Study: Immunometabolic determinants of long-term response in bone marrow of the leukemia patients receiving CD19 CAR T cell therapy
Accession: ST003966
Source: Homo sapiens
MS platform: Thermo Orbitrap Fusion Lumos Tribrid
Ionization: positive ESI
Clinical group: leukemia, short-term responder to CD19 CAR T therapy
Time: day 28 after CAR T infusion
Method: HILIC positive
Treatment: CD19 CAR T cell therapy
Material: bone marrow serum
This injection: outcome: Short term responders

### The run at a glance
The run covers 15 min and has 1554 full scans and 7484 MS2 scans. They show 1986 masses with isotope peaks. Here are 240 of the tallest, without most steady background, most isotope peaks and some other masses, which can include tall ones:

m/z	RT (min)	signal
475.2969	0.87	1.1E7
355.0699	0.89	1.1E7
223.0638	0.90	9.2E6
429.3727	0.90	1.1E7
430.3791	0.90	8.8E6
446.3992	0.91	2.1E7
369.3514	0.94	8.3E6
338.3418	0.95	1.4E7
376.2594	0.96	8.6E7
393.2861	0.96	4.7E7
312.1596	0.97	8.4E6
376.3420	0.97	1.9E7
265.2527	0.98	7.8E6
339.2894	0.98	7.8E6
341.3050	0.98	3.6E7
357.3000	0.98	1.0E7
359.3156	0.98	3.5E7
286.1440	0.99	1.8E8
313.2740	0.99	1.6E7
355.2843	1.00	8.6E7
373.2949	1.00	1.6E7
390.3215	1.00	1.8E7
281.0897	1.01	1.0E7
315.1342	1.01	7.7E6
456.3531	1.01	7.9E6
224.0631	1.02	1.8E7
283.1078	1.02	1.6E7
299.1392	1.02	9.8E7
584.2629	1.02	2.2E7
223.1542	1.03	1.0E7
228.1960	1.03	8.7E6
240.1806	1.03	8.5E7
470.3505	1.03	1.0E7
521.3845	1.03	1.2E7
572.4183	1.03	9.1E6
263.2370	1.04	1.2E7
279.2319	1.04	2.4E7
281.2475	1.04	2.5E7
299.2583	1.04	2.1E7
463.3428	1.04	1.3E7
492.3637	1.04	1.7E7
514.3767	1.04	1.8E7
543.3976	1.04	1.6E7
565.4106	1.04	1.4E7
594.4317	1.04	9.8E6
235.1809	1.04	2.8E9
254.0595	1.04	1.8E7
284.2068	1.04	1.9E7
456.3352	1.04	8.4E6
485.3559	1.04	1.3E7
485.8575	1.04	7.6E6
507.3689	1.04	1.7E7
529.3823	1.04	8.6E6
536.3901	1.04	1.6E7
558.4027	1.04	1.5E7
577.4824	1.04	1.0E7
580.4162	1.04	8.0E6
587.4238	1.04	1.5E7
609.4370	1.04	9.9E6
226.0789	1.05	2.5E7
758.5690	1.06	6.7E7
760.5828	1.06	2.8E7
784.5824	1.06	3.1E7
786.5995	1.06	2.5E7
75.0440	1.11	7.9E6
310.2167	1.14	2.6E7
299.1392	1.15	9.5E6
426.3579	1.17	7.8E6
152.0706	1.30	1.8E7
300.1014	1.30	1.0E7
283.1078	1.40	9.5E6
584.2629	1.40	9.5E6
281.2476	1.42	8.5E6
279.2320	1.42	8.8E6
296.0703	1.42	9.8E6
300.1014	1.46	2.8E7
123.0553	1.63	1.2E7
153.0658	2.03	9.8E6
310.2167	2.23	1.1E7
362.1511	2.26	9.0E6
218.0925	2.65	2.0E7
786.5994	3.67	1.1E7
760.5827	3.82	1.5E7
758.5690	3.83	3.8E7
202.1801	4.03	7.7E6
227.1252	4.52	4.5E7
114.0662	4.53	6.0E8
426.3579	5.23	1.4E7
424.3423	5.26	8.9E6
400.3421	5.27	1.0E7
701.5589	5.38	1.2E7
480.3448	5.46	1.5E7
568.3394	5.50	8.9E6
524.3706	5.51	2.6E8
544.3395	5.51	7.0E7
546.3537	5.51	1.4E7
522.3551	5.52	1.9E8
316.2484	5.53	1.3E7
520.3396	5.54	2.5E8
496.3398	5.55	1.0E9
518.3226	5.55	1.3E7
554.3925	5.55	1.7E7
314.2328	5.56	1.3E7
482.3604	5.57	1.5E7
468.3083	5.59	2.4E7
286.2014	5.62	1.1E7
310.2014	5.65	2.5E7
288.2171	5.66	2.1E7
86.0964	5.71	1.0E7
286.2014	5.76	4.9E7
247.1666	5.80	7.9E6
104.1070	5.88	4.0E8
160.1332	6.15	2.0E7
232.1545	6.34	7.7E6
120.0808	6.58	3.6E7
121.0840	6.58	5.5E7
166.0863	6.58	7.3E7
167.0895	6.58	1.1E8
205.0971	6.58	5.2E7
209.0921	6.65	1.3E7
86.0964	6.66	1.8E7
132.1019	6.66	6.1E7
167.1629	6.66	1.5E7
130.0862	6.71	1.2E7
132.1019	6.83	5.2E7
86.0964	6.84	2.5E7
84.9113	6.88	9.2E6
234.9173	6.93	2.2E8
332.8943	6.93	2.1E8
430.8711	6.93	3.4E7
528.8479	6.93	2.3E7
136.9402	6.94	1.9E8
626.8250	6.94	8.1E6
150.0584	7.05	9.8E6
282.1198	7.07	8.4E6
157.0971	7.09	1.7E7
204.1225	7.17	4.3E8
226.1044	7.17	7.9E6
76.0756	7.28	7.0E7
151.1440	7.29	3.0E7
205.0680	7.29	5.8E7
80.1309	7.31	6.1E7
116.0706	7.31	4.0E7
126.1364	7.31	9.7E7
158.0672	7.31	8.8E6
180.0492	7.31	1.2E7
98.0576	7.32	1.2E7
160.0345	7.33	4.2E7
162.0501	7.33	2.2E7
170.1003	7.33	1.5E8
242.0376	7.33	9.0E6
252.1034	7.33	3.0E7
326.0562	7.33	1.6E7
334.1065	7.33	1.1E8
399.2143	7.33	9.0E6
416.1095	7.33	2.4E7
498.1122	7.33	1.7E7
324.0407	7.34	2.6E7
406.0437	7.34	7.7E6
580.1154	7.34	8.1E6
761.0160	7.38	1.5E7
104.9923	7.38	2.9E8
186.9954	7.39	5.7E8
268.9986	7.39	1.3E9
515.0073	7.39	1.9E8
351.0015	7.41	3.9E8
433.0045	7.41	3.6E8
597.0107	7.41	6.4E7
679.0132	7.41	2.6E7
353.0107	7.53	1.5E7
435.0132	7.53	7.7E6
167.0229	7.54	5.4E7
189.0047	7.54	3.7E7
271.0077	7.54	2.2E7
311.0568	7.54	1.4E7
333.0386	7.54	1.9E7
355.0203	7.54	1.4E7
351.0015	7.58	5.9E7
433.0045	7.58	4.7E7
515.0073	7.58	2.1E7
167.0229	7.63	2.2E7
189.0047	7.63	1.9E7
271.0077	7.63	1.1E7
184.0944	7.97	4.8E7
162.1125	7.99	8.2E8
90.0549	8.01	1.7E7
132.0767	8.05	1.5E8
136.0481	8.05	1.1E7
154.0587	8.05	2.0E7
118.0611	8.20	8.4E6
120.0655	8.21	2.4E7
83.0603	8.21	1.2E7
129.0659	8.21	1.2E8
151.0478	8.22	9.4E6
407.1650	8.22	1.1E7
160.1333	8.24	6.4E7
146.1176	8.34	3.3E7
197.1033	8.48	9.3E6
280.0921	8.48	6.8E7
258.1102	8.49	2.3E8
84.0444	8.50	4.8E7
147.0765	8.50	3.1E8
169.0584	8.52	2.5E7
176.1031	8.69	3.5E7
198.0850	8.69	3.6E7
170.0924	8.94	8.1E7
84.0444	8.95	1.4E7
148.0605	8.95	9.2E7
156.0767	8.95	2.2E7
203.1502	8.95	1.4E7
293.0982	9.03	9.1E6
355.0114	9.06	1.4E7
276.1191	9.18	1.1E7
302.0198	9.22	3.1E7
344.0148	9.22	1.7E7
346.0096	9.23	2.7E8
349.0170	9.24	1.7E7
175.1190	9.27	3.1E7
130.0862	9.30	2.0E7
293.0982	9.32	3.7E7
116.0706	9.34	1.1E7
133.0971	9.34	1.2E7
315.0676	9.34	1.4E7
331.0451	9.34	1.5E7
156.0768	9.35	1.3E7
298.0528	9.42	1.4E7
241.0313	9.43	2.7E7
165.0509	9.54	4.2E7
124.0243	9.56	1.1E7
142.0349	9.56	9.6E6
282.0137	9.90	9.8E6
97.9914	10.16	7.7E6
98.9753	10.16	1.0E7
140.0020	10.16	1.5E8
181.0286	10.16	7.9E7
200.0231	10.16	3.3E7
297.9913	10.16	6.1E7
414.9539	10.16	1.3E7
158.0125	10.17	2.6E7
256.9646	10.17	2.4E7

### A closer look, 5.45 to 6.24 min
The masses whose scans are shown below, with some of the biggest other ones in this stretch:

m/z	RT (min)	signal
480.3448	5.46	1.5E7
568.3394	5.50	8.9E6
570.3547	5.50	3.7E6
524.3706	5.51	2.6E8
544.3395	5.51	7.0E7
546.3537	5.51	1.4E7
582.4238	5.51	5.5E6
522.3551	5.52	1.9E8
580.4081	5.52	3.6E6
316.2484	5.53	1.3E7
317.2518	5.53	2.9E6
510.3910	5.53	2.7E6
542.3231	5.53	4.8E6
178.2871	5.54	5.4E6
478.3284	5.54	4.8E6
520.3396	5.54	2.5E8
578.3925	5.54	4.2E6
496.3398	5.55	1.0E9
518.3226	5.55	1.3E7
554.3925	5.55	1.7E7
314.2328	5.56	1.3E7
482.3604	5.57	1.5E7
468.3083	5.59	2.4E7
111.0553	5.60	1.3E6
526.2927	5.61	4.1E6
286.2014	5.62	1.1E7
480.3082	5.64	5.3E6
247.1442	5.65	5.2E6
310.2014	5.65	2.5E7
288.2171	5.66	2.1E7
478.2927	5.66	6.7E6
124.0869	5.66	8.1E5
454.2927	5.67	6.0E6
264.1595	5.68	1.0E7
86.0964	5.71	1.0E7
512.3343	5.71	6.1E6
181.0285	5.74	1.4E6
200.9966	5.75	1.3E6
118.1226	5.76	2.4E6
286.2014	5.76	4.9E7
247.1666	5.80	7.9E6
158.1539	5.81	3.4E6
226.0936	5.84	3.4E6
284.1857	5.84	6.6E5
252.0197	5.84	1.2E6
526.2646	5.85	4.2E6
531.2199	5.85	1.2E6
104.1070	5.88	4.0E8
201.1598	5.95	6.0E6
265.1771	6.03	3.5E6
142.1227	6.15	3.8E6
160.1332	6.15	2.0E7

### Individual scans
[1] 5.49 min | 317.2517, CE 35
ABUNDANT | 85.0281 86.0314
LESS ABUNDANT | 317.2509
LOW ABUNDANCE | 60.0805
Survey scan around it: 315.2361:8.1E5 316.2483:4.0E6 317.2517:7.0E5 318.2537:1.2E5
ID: Composition C17H34NO4+; not identified further. (p = 0.98) Likely class: Fatty Acyls. The selected precursor is its M+1 isotope peak.

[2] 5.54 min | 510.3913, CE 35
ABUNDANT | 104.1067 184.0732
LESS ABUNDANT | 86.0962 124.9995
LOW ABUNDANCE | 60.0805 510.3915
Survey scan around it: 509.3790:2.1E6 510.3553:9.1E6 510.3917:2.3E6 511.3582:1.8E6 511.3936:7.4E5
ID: Likely the lipid LPC O-18:0 (C26H56NO6P, [M+H]+). (p = 0.77) The spectrum may be mixed.
Peak assignments: 510.3915: C26H57NO6P+ (precursor); 184.0732: C5H15NO4P+; 124.9995: C2H6O4P+; 104.1067: C5H14NO+; 86.0962: C5H12N+; 60.0805: C3H10N+

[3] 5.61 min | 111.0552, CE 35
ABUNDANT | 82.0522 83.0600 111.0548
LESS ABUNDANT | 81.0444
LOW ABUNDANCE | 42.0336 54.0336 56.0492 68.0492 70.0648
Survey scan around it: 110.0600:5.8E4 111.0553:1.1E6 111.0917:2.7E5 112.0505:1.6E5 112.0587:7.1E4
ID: Tentatively Imidazole-4-acetaldehyde, O=CCc1c[nH]cn1 (C5H6N2O, [M+H]+). (p = 0.61).
Peak assignments: 111.0548: C5H7N2O+ (precursor); 83.0600: C4H7N2+ (loss of CO); 81.0444: C4H5N2+ (loss of CH2O); 68.0492: C4H6N+ (loss of HNCO); 56.0492: C3H6N+ (loss of C2HNO); 54.0336: C3H4N+ (loss of C2H3NO); 42.0336: C2H4N+ (loss of C3H3NO)
Candidates for C5H6N2O [M+H]+, with the chance of each: Imidazole-4-acetaldehyde, O=CCc1c[nH]cn1 (0.61); other (0.39)

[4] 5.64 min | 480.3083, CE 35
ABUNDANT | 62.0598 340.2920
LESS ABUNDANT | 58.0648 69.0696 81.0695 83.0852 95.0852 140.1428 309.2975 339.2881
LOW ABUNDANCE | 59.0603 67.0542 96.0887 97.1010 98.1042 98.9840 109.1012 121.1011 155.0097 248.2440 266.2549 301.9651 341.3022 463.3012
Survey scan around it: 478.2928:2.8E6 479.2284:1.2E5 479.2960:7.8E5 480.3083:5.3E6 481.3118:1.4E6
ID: Composition C23H47NO7P+; not identified further. (p = 0.99).
Peak assignments: 339.2881: C21H39O3+; 155.0097: C3H8O5P+; 140.1428: C9H18N+; 121.1011: C9H13+; 109.1012: C8H13+; 98.9840: H4O4P+; 97.1010: C7H13+; 95.0852: C7H11+; 83.0852: C6H11+; 81.0695: C6H9+; 69.0696: C5H9+; 67.0542: C5H7+; 62.0598: C2H8NO+; 58.0648: C3H8N+

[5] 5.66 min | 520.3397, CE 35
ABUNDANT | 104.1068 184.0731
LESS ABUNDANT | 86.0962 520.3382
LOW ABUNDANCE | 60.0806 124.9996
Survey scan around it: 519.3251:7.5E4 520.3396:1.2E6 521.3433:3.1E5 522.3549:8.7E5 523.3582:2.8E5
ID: Fragments are those of a lysophosphatidylcholine. Mass fits LPC 18:2, C26H50NO7P, as [M+H]+.
Peak assignments: 520.3382: C26H51NO7P+ (precursor); 184.0731: C5H15NO4P+; 124.9996: C2H6O4P+; 104.1068: C5H14NO+; 86.0962: C5H12N+; 60.0806: C3H10N+

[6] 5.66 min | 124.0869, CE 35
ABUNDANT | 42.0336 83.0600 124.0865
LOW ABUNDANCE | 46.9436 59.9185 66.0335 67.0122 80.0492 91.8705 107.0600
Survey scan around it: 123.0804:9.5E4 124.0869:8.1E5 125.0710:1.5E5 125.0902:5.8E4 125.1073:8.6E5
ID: Composition C6H10N3+; not identified further. (p = 1.00).
Peak assignments: 124.0865: C6H10N3+ (precursor); 107.0600: C6H7N2+ (loss of NH3); 83.0600: C4H7N2+ (loss of C2H3N); 42.0336: C2H4N+ (loss of C4H6N2)

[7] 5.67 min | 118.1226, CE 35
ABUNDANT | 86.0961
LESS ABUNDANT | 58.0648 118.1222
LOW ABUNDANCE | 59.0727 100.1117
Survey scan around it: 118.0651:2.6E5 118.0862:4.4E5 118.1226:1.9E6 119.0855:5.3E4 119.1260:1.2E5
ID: Composition C6H16NO+; not identified further. (p = 1.00).
Peak assignments: 118.1222: C6H16NO+ (precursor); 86.0961: C5H12N+ (loss of CH4O); 58.0648: C3H8N+ (loss of C3H8O)

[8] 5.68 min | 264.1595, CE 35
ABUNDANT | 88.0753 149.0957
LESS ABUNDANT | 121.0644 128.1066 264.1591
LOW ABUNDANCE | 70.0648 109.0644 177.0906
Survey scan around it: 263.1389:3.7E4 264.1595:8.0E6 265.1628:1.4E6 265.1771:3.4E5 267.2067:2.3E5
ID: Composition C15H22NO3+; not identified further. (p = 1.00).
Peak assignments: 264.1591: C15H22NO3+ (precursor); 149.0957: C10H13O+; 128.1066: C7H14NO+; 121.0644: C8H9O+; 109.0644: C7H9O+; 88.0753: C4H10NO+; 70.0648: C4H8N+

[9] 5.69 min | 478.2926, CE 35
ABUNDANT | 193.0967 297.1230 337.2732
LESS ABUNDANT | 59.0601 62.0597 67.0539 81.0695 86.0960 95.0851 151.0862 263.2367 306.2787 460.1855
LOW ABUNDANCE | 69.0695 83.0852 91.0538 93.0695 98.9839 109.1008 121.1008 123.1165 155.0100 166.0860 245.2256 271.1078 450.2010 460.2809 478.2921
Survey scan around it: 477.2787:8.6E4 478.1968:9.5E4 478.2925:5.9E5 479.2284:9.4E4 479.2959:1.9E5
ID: Level 3: LPE 18:2 | C23H44NO7P | [M+H]+. The chain is known only by its carbons and double bonds.
Peak assignments: 478.2921: C23H45NO7P+ (precursor); 460.2809: C23H43NO6P+ (loss of H2O); 337.2732: C21H37O3+; 306.2787: C20H36NO+; 263.2367: C18H31O+; 245.2256: C18H29+; 166.0860: C9H12NO2+; 155.0100: C3H8O5P+; 123.1165: C9H15+; 121.1008: C9H13+; 109.1008: C8H13+; 98.9839: H4O4P+; 95.0851: C7H11+; 93.0695: C7H9+; 91.0538: C7H7+; 83.0852: C6H11+; 81.0695: C6H9+; 69.0695: C5H9+; 67.0539: C5H7+; 62.0597: C2H8NO+

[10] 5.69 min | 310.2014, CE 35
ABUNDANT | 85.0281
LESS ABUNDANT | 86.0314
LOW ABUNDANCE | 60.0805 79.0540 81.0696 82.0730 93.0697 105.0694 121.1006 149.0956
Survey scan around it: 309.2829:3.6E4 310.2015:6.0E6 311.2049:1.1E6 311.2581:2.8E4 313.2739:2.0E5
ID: Composition C17H28NO4+; not identified further. (p = 0.95).
Peak assignments: 121.1006: C9H13+; 85.0281: C4H5O2+; 81.0696: C6H9+; 60.0805: C3H10N+

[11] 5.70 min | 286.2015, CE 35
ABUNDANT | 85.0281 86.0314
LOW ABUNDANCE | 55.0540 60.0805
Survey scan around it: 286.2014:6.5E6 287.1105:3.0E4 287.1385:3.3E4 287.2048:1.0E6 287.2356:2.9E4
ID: Composition C15H28NO4+; not identified further. (p = 1.00).
Peak assignments: 85.0281: C4H5O2+; 60.0805: C3H10N+

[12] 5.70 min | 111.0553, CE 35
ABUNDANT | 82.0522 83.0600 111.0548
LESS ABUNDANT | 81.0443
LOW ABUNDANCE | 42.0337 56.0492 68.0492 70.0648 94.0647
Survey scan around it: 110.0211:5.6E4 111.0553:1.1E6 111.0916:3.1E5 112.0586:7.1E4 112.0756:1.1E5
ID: Composition C5H7N2O+; not identified further. May be an in-source fragment. (p = 1.00).
Peak assignments: 111.0548: C5H7N2O+ (precursor); 83.0600: C4H7N2+ (loss of CO); 81.0443: C4H5N2+ (loss of CH2O); 68.0492: C4H6N+ (loss of HNCO); 56.0492: C3H6N+ (loss of C2HNO); 42.0337: C2H4N+ (loss of C3H3NO)

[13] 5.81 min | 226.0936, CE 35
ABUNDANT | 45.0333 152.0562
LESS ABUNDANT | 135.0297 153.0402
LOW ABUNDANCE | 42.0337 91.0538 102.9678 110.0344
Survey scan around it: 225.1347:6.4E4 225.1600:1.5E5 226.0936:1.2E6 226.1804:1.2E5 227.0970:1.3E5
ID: [M+H]+ of C8H11N5O3; a weak lead is Acyclovir, Nc1nc(O)c2ncn(COCCO)c2n1 or something close to it. (p = 0.66).
Peak assignments: 153.0402: C5H5N4O2+ (loss of C3H7NO); 152.0562: C5H6N5O+ (loss of C3H6O2); 135.0297: C5H3N4O+ (loss of C3H9NO2); 110.0344: C4H4N3O+; 45.0333: C2H5O+
Candidates for C8H11N5O3 [M+H]+, with the chance of each: Acyclovir, Nc1nc(O)c2ncn(COCCO)c2n1 (0.33); 2-amino-7-(2-hydroxyethoxymethyl)-1H-purin-6-one, Nc1nc2ncn(COCCO)c2c(=O)[nH]1 (0.05); Nc1nc2nn(COCCO)cc2c(=O)[nH]1 (0.05); 6-amino-7-(2-hydroxyethoxymethyl)-1H-purin-2-one, Nc1[nH]c(=O)nc2ncn(COCCO)c12 (0.05); 2-amino-9-[2-(hydroxymethoxy)ethyl]-1H-purin-6-one, Nc1nc2c(ncn2CCOCO)c(=O)[nH]1 (0.04); other (0.48)

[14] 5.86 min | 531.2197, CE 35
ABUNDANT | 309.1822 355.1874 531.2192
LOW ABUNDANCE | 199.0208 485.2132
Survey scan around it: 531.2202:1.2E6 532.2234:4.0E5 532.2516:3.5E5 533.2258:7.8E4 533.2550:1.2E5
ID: Ion C26H36NaO10+, likely [M+Na]+ of C26H36O10; structure open. (p = 0.88).
Peak assignments: 531.2192: C26H36NaO10+ (precursor); 485.2132: C25H34NaO8+ (loss of CH2O2); 355.1874: C20H28NaO4+; 309.1822: C19H26NaO2+; 199.0208: C6H8NaO6+

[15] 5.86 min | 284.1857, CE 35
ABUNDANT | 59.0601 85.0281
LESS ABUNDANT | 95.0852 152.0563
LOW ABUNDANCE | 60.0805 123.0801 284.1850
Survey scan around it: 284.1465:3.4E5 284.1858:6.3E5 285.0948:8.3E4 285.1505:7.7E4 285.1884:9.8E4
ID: Tentative composition C15H26NO4+. (p = 0.77). Likely class: Fatty Acyls.
Peak assignments: 284.1850: C15H26NO4+ (precursor); 123.0801: C8H11O+; 95.0852: C7H11+; 85.0281: C4H5O2+; 60.0805: C3H10N+

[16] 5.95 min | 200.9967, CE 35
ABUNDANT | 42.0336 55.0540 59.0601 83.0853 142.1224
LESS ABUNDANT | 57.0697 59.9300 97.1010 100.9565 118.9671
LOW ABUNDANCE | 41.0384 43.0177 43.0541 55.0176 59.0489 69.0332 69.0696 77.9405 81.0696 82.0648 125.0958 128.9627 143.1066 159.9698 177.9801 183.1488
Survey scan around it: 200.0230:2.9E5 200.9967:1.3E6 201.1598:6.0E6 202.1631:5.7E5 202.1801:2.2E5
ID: Likely inorganic or metal-containing ion. This scan alone may not settle the call. (p = 0.78) The spectrum may be mixed.

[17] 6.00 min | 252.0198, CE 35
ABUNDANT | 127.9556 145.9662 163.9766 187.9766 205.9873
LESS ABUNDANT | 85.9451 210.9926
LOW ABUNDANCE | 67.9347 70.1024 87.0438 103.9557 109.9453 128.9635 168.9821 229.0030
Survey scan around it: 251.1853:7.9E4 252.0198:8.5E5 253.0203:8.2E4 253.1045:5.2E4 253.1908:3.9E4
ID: Likely inorganic or metal-containing ion. (p = 0.80)

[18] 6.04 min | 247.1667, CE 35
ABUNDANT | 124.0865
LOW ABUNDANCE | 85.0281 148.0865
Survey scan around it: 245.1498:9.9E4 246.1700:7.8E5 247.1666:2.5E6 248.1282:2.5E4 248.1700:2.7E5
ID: Tentative composition C12H19N6+. (p = 0.74).
Peak assignments: 124.0865: C6H10N3+

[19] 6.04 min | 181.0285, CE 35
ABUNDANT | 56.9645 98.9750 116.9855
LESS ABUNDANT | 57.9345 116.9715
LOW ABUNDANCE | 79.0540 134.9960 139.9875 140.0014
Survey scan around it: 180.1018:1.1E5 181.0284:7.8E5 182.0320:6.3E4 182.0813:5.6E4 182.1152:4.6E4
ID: Likely inorganic or metal-containing ion. (p = 0.80)

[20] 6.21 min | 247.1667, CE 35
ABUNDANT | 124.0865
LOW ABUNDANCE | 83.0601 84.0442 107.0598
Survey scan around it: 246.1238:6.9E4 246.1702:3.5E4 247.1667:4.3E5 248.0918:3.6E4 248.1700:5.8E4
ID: Composition C12H19N6+; not identified further. Another ion of the same compound would help confirm this. (p = 0.92).
Peak assignments: 124.0865: C6H10N3+

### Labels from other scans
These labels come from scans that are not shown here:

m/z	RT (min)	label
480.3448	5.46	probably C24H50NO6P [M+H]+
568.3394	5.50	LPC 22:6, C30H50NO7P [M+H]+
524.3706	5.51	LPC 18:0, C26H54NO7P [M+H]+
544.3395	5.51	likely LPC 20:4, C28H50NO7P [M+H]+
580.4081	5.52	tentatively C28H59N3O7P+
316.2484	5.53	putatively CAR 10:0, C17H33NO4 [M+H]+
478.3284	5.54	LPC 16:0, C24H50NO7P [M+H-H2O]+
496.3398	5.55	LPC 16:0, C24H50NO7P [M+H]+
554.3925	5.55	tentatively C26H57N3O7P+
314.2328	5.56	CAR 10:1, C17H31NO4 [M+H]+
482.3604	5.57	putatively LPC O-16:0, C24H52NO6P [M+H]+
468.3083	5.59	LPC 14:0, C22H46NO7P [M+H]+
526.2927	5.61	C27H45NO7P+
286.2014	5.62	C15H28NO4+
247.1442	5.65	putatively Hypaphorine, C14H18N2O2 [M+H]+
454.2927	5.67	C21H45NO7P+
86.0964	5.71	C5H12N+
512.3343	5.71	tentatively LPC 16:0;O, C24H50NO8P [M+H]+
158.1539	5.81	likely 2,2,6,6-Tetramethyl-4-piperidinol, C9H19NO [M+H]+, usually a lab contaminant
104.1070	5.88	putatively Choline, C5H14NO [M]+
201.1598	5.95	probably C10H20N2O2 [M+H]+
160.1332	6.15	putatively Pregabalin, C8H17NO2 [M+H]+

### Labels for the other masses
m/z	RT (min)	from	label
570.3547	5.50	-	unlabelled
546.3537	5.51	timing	probably [M+Na]+ of the molecule that gives 524.3706 (LPC 18:0)
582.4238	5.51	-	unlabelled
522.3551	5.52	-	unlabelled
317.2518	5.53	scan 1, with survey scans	probably an isotope peak of 316.2484
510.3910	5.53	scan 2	likely LPC O-18:0, C26H56NO6P [M+H]+ (the spectrum may be mixed)
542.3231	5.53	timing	probably [M+Na]+ of the molecule that gives 520.3396 (LPC 18:2)
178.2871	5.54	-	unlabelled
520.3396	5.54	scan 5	LPC 18:2, C26H50NO7P [M+H]+
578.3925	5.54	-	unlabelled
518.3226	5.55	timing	probably [M+Na]+ of the molecule that gives 496.3398 (LPC 16:0)
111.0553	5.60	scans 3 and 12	tentatively Imidazole-4-acetaldehyde, C5H6N2O [M+H]+
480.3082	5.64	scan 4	C23H47NO7P+
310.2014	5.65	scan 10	C17H28NO4+
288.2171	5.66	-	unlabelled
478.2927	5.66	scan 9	LPE 18:2, C23H44NO7P [M+H]+
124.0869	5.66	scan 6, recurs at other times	C6H10N3+ (perhaps background, or a peak's tail)
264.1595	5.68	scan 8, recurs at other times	C15H22NO3+ (perhaps background, or a peak's tail)
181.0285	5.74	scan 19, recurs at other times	probably an inorganic or metal-containing ion (perhaps background, or a peak's tail)
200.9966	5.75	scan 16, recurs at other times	probably an inorganic or metal-containing ion (perhaps background, or a peak's tail)
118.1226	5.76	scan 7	C6H16NO+
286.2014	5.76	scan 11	C15H28NO4+
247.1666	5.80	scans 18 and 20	tentatively C12H19N6+
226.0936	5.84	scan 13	tentatively Acyclovir or an isomer, C8H11N5O3 [M+H]+
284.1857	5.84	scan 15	tentatively C15H26NO4+
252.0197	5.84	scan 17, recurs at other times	probably an inorganic or metal-containing ion (perhaps background, or a peak's tail)
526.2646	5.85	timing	probably [M+NH4]+ of the molecule that gives 531.2199 (C26H36O10)
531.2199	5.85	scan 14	probably C26H36O10 [M+Na]+
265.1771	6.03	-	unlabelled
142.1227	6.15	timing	probably [M+H-H2O]+ of the molecule that gives 160.1332 (putatively Pregabalin)

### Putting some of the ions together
- At 5.51 min, 2 masses probably come from one molecule, LPC 18:0 (C26H54NO7P): 524.3706 [M+H]+ and 546.3537 [M+Na]+.
- At 5.54 min, 2 masses probably come from one molecule, LPC 18:2 (C26H50NO7P): 520.3396 [M+H]+ and 542.3231 [M+Na]+.
- At 5.55 min, 2 masses probably come from one molecule, LPC 16:0 (C24H50NO7P): 496.3398 [M+H]+ and 518.3226 [M+Na]+.
- At 5.85 min, 2 masses probably come from one molecule, C26H36O10: 531.2199 [M+Na]+ and 526.2646 [M+NH4]+.
- At 6.15 min, 2 masses probably come from one molecule, putatively Pregabalin (C8H17NO2): 160.1332 [M+H]+ and 142.1227 [M+H-H2O]+.